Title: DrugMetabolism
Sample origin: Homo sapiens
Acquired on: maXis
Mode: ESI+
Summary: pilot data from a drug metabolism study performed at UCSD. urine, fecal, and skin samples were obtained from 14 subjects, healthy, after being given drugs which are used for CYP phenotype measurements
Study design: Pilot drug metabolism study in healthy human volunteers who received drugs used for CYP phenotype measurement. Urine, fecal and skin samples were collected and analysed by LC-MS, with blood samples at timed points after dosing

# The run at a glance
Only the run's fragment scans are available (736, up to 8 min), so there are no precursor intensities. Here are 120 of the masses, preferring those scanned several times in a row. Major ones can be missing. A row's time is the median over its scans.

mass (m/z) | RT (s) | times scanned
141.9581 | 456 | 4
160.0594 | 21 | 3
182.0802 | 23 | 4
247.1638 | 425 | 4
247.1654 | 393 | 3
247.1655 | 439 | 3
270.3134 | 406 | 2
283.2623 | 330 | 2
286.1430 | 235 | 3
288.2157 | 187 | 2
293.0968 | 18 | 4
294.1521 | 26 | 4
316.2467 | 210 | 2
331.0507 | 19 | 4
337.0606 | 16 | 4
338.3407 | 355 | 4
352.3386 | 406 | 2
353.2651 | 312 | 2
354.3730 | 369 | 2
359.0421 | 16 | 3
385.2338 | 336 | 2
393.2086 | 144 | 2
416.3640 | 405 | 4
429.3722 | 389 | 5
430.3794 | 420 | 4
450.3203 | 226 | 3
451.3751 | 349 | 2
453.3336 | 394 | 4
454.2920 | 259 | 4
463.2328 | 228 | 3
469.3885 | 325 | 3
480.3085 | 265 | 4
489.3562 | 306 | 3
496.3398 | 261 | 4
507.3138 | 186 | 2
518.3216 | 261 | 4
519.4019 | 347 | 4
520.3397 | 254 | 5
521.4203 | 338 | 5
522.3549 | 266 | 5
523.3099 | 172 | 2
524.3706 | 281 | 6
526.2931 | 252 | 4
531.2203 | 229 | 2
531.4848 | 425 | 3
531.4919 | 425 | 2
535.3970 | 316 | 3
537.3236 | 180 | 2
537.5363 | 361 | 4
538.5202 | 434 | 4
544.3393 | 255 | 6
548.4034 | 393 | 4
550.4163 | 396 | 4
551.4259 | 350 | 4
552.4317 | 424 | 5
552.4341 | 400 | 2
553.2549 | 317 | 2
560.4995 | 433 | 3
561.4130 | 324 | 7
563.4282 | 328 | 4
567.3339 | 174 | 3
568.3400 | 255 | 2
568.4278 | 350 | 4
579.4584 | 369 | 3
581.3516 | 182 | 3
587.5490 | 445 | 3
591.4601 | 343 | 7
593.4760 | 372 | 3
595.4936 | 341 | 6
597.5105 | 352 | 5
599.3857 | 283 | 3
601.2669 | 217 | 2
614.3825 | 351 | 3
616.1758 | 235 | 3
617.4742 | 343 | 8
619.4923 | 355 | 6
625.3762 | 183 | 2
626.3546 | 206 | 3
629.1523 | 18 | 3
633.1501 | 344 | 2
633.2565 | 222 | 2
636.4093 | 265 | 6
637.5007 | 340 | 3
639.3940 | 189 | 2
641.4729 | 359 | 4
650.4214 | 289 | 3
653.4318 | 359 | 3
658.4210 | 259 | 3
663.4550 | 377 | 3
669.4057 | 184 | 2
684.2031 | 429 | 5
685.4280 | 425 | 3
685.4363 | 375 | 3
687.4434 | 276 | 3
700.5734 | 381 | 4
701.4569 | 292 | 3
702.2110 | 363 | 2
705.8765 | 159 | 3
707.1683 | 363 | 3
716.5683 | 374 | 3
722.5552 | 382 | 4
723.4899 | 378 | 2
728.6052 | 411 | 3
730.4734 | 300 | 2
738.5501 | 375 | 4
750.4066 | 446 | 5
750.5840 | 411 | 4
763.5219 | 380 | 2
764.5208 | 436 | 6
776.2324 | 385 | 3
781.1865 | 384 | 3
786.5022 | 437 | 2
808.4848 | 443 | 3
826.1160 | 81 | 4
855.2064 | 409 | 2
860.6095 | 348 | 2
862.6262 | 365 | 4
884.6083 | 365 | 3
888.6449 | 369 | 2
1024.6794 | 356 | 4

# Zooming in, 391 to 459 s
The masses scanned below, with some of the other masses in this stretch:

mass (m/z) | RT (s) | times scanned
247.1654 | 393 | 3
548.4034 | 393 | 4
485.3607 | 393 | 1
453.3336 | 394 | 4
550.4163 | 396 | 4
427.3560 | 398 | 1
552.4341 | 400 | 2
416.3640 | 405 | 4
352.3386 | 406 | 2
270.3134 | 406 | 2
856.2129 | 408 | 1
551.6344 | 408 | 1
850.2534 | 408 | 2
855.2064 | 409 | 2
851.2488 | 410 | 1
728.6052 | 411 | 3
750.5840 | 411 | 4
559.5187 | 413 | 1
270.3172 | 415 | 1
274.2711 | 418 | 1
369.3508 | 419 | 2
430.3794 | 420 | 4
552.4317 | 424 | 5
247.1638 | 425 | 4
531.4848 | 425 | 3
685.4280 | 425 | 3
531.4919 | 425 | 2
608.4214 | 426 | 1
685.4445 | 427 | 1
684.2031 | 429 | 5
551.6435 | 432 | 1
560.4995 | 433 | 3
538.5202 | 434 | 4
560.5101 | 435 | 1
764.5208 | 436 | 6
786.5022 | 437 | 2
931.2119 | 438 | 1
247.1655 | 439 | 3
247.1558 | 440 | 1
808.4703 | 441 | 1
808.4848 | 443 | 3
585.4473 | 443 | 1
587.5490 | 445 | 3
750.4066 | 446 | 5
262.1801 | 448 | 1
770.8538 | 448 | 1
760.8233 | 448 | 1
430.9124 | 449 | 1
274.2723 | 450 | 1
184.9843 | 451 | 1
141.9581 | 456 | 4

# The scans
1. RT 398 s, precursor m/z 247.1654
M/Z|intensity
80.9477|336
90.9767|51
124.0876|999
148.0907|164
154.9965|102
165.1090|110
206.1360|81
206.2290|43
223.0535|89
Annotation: Best ion formula, uncertain: C12H19N6+. This scan alone may not settle the call.

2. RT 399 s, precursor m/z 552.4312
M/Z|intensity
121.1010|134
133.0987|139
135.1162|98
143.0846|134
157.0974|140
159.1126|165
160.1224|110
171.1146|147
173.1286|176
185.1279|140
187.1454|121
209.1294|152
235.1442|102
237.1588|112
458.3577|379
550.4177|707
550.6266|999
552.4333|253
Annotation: Small ions: 143.0846 C11H11+, 135.1162 C10H15+, 121.1010 C9H13+.

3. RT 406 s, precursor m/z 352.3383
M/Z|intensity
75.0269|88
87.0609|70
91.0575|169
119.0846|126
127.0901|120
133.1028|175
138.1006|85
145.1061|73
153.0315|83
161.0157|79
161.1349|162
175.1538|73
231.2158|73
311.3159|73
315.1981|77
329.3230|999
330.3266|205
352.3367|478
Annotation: Small ions: 119.0846 C9H11+.

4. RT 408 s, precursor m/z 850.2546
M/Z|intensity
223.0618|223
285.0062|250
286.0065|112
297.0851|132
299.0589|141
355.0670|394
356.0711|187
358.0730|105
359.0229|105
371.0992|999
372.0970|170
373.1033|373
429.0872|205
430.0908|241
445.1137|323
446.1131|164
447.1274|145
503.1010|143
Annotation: Reads as siloxane background ion. This scan alone may not settle the call.

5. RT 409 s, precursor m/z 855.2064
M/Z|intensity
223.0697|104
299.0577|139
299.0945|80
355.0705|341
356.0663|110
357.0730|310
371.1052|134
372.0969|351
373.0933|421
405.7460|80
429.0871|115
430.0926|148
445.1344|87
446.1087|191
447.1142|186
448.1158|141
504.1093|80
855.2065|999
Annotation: Best ion formula, uncertain: C42H40NaO18+.
Peak assignments: 855.2065 = C42H40NaO18+ precursor; 445.1344 = C19H25O12+; 371.1052 = C27H15O2+; 299.0945 = C10H19O10+

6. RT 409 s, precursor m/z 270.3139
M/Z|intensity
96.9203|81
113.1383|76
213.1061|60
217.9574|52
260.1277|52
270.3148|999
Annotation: Best ion formula, uncertain: C18H40N+. This scan alone may not settle the call.

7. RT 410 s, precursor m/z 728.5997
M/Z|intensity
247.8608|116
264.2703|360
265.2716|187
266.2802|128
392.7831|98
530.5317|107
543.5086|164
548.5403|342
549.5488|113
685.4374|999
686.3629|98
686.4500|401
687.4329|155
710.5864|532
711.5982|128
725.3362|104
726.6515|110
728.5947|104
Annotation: Best ion formula, uncertain: C42H82NO8+. Much of the strong signal is not assigned to this ion.

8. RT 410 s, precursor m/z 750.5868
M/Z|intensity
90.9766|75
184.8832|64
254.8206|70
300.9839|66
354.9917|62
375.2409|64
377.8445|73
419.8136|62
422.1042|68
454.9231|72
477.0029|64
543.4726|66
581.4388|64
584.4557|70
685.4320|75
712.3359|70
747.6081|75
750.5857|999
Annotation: Best ion formula, uncertain: C42H81NNaO8+. This ion alone may not settle the call.

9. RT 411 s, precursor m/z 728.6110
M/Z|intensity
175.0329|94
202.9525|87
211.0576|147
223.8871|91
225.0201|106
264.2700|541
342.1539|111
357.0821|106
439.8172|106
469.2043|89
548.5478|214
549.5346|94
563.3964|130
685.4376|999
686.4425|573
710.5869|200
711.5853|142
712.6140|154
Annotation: Losses from the precursor: NH3 to 711.5853, C6H12O6 to 548.5478.

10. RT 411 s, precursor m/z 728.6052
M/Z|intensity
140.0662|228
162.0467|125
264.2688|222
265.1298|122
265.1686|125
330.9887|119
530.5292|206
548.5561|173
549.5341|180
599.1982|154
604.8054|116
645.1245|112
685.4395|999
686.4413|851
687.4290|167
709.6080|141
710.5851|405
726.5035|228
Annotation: Best ion formula, uncertain: C42H82NO8+. This scan alone may not settle the call. Much of the strong signal is not assigned to this ion.

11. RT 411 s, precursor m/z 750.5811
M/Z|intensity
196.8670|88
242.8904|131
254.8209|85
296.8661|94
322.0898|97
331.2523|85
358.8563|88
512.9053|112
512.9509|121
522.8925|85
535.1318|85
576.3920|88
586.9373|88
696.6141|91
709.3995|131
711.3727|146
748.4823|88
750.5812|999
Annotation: Best ion formula, uncertain: C42H81NNaO8+. This ion alone may not settle the call.

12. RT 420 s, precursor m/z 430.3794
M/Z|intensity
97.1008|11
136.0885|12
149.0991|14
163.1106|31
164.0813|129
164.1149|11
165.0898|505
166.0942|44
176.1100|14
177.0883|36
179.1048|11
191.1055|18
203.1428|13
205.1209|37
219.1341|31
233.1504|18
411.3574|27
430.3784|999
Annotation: Candidate ion formulas, none certain: C27H48N3O+, score 0.15.

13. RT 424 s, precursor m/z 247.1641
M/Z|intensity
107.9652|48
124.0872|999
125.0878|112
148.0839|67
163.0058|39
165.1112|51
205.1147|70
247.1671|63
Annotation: Best ion formula, uncertain: C12H19N6+. This scan alone may not settle the call.
Peak assignments: 247.1671 = C12H19N6+ precursor; 124.0872 = C6H10N3+

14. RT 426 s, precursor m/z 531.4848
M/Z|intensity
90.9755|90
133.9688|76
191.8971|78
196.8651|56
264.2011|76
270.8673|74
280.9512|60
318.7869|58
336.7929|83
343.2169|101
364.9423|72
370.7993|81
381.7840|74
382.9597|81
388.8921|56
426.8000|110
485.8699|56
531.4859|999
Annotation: Ion formula C32H64N2NaO2+; adduct and structure open. This ion alone may not settle the call.

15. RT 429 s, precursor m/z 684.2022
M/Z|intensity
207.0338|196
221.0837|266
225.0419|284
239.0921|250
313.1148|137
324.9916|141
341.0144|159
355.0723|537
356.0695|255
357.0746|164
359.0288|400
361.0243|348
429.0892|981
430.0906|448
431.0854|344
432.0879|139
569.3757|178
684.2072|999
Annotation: Reads as siloxane background ion. This scan alone may not settle the call.

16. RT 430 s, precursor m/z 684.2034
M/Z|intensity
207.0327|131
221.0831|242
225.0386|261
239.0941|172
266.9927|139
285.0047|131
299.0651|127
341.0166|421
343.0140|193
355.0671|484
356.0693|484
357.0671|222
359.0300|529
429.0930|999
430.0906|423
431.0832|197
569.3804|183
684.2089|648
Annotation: Reads as siloxane background ion. This scan alone may not settle the call.

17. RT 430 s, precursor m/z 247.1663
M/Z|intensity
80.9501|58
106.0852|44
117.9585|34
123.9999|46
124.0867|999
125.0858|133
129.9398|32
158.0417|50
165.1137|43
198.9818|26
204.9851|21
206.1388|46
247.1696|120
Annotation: Best ion formula, uncertain: C12H19N6+. This scan alone may not settle the call.
Peak assignments: 206.1388 = C10H16N5+ (loss of C2H3N); 165.1137 = C8H13N4+ (loss of C4H6N2); 124.0867 = C6H10N3+

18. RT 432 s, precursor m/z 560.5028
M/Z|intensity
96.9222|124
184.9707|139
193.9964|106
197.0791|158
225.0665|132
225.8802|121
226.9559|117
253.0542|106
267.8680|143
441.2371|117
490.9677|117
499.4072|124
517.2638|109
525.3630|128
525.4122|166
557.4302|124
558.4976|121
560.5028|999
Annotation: Ion formula C34H67NNaO3+; adduct and structure open. This ion alone may not settle the call.

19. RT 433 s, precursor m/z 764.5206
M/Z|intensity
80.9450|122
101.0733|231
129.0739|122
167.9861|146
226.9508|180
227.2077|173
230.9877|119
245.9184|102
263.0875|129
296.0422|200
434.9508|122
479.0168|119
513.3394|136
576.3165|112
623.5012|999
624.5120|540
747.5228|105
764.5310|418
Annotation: phosphatidylethanolamine; PE 38:6; C43H74NO8P; [M+H]+. Only the total of carbons and double bonds is known.
Peak assignments: 624.5120 = C37H71NO4P+; 623.5012 = C41H67O4+; 576.3165 = C32H49O7P+•; 296.0422 = C13H13O6P+•; 263.0875 = C7H20O8P+

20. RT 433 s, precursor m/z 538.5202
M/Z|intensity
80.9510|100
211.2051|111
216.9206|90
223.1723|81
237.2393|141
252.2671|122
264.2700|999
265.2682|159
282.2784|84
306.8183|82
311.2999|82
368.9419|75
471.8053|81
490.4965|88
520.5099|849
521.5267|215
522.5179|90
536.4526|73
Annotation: Ion formula C34H68NO3+; adduct and structure open.

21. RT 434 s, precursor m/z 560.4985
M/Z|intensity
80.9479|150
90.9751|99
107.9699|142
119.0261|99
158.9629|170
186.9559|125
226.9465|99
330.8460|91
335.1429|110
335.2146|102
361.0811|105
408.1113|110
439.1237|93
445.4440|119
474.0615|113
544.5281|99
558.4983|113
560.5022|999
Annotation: Ion formula C34H67NNaO3+; adduct and structure open. This ion alone may not settle the call.

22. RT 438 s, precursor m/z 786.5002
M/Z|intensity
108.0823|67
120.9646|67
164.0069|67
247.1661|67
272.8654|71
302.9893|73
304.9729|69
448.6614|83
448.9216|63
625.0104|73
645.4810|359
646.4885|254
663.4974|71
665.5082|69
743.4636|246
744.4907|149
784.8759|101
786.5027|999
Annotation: Comes out with scan 19, and the two masses fit one molecule, C43H74NO8P, as [M+H]+ there and [M+Na]+ here. The ion is then C43H74NNaO8P+.

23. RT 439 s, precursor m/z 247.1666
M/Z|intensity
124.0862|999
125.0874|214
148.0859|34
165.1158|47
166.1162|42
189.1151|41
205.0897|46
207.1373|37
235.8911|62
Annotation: Best ion formula, uncertain: C12H19N6+. This scan alone may not settle the call.
Peak assignments: 124.0862 = C6H10N3+

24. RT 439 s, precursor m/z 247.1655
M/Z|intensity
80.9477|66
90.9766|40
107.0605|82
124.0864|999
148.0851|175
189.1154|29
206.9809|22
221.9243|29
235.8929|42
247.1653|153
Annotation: Best ion formula, uncertain: C12H19N6+.
Peak assignments: 247.1653 = C12H19N6+ precursor; 148.0851 = C8H10N3+ (loss of C4H9N3); 124.0864 = C6H10N3+; 107.0605 = C6H7N2+

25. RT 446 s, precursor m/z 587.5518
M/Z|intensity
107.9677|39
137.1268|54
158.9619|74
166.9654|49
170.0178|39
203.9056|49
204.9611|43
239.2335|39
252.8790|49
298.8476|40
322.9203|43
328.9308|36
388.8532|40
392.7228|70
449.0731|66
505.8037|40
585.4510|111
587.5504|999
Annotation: Best ion formula, uncertain: C36H72N2NaO2+. This ion alone may not settle the call.

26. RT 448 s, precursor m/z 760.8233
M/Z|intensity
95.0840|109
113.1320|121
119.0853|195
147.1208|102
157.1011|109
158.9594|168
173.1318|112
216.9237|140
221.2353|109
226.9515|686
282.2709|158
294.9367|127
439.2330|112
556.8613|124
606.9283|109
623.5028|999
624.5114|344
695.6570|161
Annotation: Small ions: 173.1318 C13H17+, 157.1011 C12H13+, 119.0853 C9H11+, 113.1320 C8H17+.

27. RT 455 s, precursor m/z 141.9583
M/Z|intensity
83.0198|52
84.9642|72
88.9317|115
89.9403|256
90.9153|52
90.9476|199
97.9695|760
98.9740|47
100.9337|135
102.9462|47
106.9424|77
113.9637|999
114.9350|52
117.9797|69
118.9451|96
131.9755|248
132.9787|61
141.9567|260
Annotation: Reads as inorganic or metal-containing ion.

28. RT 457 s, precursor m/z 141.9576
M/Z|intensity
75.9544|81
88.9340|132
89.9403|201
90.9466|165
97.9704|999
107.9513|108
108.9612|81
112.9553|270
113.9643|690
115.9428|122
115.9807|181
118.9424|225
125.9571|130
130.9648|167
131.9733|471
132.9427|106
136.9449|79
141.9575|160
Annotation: Reads as inorganic or metal-containing ion.

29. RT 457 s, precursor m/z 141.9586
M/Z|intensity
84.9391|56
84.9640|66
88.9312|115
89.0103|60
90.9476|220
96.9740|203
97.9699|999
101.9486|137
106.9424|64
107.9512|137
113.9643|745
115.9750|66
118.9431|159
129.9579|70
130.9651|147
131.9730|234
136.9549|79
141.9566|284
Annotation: Reads as inorganic or metal-containing ion.

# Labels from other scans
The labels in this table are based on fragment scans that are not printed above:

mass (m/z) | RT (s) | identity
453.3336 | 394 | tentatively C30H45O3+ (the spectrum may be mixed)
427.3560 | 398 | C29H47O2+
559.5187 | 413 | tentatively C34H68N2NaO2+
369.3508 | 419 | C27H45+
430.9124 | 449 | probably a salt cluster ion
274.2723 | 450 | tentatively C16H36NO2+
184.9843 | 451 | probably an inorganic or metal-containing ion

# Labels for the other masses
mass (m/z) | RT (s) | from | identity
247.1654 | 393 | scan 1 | tentatively C12H19N6+
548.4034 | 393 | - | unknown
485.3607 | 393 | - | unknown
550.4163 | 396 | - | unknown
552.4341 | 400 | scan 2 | unknown
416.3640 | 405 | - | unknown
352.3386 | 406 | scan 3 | unknown
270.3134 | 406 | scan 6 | tentatively C18H40N+
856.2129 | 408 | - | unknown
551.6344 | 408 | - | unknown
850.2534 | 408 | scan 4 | probably a siloxane background ion
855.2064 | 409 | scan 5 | tentatively C42H40NaO18+
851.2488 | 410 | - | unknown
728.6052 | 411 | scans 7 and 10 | tentatively C42H82NO8+ (the spectrum may be mixed)
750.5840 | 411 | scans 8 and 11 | tentatively C42H81NNaO8+
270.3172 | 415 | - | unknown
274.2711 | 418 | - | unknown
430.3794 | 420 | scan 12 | unknown
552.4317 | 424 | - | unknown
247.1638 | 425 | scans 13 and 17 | tentatively C12H19N6+
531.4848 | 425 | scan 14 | probably C32H64N2NaO2+
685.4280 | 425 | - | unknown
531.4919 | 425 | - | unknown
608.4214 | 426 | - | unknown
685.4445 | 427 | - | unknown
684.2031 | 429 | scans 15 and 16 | probably a siloxane background ion
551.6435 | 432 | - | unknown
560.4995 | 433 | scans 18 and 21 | probably C34H67NNaO3+
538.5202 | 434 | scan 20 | probably C34H68NO3+
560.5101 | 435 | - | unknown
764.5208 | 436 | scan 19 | PE 38:6, C43H74NO8P [M+H]+
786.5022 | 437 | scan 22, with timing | probably [M+Na]+ of the molecule that gives 764.5208 (PE 38:6)
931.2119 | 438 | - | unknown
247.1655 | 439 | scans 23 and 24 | tentatively C12H19N6+
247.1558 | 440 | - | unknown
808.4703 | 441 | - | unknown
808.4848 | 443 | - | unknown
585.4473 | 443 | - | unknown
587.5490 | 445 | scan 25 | tentatively C36H72N2NaO2+
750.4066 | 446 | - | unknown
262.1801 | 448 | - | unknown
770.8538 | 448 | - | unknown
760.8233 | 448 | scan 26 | unknown
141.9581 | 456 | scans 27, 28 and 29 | probably an inorganic or metal-containing ion

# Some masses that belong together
- At 436 s, 2 masses probably come from one molecule, PE 38:6 (C43H74NO8P): 764.5208 [M+H]+ and 786.5022 [M+Na]+.